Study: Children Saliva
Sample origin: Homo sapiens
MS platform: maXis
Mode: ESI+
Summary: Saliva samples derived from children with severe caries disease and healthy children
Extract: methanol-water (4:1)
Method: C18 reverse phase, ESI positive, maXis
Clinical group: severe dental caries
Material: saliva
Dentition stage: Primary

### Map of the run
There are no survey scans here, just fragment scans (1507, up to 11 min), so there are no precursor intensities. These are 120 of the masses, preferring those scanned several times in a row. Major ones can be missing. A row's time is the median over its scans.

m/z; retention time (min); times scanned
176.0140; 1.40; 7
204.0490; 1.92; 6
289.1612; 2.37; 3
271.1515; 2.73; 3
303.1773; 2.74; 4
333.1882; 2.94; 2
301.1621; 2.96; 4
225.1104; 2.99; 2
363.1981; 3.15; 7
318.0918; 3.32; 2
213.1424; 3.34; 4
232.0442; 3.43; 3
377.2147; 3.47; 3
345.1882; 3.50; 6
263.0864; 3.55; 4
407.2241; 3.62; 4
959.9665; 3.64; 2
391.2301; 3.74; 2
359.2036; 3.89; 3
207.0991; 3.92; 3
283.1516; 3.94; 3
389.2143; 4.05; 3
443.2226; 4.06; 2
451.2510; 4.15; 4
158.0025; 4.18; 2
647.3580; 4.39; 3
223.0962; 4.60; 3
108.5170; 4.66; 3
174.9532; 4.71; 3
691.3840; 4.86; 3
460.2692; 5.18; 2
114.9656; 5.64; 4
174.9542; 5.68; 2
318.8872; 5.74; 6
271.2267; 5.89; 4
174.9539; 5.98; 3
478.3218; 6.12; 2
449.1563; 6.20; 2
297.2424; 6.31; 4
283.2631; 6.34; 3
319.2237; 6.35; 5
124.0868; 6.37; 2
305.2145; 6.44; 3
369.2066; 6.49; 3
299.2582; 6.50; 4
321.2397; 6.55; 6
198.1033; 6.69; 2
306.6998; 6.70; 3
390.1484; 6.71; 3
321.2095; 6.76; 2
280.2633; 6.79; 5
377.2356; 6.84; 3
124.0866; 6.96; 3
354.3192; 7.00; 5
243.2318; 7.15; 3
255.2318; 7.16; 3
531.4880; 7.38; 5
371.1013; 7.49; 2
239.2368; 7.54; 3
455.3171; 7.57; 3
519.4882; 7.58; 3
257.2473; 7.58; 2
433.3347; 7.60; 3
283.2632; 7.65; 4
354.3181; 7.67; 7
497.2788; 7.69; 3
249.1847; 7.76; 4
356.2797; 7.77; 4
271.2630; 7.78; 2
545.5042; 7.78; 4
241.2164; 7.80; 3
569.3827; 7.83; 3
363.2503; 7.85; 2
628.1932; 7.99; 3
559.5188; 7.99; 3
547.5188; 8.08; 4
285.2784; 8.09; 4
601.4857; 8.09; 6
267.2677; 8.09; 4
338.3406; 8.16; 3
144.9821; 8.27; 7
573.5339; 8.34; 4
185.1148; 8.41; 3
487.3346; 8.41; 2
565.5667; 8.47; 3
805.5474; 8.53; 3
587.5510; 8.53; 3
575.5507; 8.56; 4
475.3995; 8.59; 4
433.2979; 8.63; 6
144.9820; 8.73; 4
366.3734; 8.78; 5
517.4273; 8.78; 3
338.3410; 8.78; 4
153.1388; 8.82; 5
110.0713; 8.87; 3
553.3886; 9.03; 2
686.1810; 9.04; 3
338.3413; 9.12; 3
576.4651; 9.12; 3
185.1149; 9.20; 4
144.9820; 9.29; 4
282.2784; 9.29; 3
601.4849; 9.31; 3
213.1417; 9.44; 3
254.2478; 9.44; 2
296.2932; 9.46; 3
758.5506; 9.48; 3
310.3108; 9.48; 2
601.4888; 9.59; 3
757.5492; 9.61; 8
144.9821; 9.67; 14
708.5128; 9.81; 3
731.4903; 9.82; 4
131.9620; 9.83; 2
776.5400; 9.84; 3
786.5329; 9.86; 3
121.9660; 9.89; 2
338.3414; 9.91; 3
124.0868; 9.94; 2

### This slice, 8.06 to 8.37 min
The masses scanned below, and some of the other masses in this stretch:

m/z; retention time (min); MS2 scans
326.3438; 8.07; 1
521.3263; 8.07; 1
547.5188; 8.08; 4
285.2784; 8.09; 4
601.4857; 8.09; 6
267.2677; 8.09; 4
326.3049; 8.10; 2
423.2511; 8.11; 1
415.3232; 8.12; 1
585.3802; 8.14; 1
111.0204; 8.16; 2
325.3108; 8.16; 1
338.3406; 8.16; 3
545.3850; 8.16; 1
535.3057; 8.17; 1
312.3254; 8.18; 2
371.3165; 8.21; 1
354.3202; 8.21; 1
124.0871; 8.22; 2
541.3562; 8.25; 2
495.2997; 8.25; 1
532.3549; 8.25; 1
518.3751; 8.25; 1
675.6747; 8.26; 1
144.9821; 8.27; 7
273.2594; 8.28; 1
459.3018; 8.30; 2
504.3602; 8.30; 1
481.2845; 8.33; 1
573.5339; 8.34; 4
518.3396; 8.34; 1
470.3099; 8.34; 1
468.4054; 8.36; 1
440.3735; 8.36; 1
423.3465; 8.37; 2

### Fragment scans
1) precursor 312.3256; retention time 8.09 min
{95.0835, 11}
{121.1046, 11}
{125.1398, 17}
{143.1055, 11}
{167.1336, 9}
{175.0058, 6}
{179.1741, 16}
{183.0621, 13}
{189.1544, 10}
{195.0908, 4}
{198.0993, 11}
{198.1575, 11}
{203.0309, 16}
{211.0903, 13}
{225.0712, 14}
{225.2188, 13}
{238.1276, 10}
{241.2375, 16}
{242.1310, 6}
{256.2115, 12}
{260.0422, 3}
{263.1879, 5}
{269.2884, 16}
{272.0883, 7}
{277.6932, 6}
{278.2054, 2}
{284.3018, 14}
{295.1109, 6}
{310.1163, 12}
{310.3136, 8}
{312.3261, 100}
Best ion formula, uncertain: C20H42NO+. A better scan would help confirm this. Some main peaks are unassigned, so the spectrum may be mixed.

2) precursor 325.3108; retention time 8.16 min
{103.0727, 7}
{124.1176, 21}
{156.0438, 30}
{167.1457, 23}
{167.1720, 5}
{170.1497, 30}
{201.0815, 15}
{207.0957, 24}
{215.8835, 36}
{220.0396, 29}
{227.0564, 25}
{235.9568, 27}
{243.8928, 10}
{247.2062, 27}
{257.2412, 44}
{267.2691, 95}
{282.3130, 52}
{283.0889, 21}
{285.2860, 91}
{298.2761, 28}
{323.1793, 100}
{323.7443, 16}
Best ion formula, uncertain: C21H41O2+. A better scan would help confirm this. Some main peaks are unassigned, so the spectrum may be mixed.

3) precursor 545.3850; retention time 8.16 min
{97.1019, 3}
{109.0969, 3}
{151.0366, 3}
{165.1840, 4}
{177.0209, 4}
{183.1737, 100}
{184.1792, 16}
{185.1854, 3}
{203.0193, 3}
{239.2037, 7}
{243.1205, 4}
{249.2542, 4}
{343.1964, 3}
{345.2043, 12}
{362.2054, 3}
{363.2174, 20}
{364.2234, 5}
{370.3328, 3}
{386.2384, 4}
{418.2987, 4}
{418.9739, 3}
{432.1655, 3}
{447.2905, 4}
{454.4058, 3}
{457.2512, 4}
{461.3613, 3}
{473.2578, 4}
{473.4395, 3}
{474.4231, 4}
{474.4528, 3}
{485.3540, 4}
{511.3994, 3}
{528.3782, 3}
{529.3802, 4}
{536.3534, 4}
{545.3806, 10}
Best ion formula, uncertain: C33H53O6+. This ion alone may not settle the call. (p = 0.68)

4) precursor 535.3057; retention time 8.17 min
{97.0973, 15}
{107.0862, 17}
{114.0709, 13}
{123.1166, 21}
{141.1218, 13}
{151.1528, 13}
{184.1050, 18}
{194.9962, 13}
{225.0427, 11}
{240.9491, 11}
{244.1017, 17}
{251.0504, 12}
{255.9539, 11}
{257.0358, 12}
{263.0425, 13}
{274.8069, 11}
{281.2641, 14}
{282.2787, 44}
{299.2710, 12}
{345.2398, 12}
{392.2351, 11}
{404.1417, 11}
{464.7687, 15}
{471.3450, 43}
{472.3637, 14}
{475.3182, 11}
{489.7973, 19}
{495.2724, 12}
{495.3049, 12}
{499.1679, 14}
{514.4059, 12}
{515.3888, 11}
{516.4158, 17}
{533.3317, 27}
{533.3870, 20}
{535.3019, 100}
Not annotated.

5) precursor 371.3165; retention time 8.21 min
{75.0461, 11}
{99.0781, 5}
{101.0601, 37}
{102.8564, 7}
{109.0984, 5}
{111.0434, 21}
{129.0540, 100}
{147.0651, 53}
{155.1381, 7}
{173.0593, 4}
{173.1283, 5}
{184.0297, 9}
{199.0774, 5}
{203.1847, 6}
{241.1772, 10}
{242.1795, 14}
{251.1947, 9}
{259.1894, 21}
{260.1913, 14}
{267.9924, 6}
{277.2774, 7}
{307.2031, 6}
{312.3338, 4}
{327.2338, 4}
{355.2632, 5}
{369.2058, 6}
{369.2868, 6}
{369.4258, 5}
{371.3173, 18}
The ion is C22H43O4+. A better scan would help confirm this. (p = 0.97)

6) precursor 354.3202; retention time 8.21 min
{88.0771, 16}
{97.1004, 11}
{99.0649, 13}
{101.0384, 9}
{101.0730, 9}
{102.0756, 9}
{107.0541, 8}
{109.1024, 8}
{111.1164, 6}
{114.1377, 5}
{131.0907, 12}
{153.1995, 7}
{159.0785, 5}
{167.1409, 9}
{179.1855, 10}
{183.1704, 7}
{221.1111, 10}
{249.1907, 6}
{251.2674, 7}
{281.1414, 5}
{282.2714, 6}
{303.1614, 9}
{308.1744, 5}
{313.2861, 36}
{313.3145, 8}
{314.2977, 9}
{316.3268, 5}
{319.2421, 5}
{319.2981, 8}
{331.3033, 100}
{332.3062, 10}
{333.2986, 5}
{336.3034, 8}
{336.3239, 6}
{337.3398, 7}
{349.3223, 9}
No annotation.

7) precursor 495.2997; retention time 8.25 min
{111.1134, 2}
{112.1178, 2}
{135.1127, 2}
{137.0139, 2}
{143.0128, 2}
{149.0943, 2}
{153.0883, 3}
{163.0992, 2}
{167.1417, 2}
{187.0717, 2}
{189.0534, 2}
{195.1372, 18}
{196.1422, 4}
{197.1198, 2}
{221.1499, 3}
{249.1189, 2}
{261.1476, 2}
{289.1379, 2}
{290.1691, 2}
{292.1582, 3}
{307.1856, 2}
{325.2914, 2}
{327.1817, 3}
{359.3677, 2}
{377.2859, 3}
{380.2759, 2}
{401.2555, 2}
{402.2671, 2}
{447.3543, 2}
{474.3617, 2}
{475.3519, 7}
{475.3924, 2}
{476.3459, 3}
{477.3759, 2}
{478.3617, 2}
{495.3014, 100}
Best ion formula, uncertain: C31H40N2NaO2+. This ion alone may not settle the call. (p = 0.73)

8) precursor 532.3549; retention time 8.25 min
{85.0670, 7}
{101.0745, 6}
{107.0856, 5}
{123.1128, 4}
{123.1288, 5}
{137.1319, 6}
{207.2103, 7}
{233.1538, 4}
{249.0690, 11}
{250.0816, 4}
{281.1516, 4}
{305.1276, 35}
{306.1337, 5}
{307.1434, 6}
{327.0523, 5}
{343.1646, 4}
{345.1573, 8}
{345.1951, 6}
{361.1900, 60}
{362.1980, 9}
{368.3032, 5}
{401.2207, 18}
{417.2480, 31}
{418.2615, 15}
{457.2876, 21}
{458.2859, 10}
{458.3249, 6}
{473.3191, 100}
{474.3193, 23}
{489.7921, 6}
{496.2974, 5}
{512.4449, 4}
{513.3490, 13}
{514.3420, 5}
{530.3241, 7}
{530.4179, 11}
Formula candidates: C33H46N3O3+ 0.23.

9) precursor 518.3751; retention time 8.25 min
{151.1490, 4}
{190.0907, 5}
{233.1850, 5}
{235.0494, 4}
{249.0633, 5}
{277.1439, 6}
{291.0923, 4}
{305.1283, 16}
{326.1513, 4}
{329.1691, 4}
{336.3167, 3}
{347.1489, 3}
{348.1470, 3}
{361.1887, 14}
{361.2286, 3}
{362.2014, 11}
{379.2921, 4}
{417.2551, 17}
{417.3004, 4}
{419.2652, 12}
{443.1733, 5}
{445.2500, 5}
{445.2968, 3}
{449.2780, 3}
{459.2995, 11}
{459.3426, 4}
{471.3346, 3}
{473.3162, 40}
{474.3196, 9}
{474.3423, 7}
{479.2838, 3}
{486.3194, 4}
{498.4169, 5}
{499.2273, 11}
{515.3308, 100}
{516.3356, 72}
Neutral losses: C2H7N to 473.3162, C3H9N to 459.2995.

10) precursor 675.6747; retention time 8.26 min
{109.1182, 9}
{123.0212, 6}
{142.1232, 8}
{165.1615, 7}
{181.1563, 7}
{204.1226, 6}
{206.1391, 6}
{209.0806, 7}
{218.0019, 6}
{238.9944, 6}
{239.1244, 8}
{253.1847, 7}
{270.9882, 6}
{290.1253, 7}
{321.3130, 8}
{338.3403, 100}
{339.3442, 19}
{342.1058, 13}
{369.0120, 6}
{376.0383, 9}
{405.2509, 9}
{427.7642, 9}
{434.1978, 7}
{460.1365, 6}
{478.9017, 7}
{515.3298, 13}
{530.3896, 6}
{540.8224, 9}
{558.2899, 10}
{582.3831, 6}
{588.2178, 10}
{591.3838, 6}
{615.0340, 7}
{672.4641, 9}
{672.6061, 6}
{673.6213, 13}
The ion is C44H87N2O2+. A better scan would help confirm this. (p = 0.94)

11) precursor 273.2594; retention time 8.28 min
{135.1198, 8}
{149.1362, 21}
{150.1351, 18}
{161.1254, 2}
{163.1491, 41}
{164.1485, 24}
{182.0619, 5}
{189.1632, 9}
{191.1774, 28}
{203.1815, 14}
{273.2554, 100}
Peaks explained: 189.1632 C14H21+, 163.1491 C12H19+. The ion is C20H33+.

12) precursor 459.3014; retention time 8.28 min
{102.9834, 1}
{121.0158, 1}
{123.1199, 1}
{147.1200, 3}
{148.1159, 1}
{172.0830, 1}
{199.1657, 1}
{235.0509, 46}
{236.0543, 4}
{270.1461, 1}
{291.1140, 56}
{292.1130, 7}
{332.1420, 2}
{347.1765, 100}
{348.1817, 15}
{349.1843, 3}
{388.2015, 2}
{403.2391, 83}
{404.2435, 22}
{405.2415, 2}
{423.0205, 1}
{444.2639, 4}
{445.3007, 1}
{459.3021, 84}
Fragment formulas: 403.2391 C24H36O3P+, 347.1765 C20H28O3P+, 291.1140 C16H20O3P+. Ion C28H44O3P+, likely [M+H]+ of C28H43O3P; structure open. (p = 0.89). Class: Benzene and substituted derivatives.
Candidates for C28H43O3P [M+H]+, with the chance of each:
- 0.49 bis(2,4-ditert-butylphenyl) hydrogen phosphite, CC(C)(C)c1ccc(OP(O)Oc2ccc(C(C)(C)C)cc2C(C)(C)C)c(C(C)(C)C)c1
- 0.03 bis(3,5-ditert-butylphenyl) hydrogen phosphite, CC(C)(C)c1cc(OP(O)Oc2cc(C(C)(C)C)cc(C(C)(C)C)c2)cc(C(C)(C)C)c1
- 0.03 bis(3,4-ditert-butylphenyl) hydrogen phosphite, CC(C)(C)c1ccc(OP(O)Oc2ccc(C(C)(C)C)c(C(C)(C)C)c2)cc1C(C)(C)C
- 0.45 not listed

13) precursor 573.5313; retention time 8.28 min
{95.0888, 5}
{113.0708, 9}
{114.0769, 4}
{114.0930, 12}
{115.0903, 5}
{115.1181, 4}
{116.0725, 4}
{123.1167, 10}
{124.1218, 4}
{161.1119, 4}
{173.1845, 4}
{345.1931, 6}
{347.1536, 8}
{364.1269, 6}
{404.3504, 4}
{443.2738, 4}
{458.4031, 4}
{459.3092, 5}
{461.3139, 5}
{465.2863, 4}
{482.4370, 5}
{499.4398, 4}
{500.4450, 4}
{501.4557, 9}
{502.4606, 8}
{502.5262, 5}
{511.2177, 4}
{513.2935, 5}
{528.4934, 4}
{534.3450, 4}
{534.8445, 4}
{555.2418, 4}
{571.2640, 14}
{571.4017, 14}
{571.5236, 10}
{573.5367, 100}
Unknown.

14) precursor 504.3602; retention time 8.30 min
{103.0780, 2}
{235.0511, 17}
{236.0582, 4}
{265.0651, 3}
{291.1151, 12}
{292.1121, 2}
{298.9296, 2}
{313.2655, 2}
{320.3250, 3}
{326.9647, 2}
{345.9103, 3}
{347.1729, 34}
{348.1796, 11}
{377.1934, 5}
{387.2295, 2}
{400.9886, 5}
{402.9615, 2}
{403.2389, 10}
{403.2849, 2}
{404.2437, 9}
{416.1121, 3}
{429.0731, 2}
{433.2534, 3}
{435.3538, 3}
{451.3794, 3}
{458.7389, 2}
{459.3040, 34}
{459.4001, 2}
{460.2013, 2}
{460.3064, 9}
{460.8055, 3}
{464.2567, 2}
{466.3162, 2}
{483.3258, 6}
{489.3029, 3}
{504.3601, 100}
Best ion formula, uncertain: C32H46N3O2+. A better scan would help confirm this.

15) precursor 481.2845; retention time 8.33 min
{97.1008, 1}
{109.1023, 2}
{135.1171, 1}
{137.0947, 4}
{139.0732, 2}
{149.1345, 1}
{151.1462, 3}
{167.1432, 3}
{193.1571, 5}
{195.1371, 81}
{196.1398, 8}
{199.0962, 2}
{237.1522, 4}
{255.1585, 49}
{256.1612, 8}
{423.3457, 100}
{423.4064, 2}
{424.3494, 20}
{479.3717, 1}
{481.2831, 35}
Comes out with scan 12, and the two masses fit one molecule, C28H43O3P, as [M+H]+ there and [M+Na]+ here. Without that clue: Best ion formula, uncertain: C30H38N2NaO2+. This ion alone may not settle the call. (p = 0.77)

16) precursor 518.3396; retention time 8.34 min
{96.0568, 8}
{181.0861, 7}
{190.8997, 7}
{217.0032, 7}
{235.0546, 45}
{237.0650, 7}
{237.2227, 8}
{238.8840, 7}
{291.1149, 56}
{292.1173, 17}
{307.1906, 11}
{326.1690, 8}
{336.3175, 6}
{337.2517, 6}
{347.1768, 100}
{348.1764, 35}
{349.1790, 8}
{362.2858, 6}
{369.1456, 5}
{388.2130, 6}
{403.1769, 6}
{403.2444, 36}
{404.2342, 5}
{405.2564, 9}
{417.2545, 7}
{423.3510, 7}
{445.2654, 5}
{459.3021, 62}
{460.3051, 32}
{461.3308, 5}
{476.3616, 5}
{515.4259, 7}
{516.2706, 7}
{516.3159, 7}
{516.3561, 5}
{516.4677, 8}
Fragment formulas: 459.3021 C28H44O3P+, 347.1768 C20H28O3P+, 291.1149 C16H20O3P+. Best ion formula, uncertain: C30H49NO4P+. (p = 0.74)

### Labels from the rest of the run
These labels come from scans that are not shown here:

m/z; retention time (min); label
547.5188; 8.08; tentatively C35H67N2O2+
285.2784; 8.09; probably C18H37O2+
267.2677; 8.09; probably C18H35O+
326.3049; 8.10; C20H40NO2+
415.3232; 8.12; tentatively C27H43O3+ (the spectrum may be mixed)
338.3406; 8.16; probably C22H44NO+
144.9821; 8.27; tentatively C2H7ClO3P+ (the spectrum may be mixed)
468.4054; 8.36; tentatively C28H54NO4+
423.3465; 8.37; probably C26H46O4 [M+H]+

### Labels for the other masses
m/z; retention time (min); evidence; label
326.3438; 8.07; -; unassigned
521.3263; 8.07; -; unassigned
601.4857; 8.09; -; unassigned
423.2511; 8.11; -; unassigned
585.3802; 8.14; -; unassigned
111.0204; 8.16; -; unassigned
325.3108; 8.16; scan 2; tentatively C21H41O2+ (the spectrum may be mixed)
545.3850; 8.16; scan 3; tentatively C33H53O6+
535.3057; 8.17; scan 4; unassigned
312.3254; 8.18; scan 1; tentatively C20H42NO+ (the spectrum may be mixed)
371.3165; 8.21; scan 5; probably C22H43O4+
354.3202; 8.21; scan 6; unassigned
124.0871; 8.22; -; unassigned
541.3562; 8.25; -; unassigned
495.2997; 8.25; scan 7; tentatively C31H40N2NaO2+
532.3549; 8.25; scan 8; unassigned
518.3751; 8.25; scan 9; unassigned
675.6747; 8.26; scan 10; probably C44H87N2O2+
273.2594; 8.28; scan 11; probably C20H33+
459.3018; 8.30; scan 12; probably C28H43O3P [M+H]+
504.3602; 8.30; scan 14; tentatively C32H46N3O2+
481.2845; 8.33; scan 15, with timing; tentatively C30H38N2NaO2+, though it may just be [M+Na]+ of the molecule that gives 459.3018 (C28H43O3P)
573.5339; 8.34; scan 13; unassigned
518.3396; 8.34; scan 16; tentatively C30H49NO4P+
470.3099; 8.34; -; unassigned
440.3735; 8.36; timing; probably [M+NH4]+ of the molecule that gives 423.3465 (C26H46O4)

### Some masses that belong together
- At 8.37 min, 2 masses probably come from one molecule, C26H46O4: 423.3465 [M+H]+ and 440.3735 [M+NH4]+.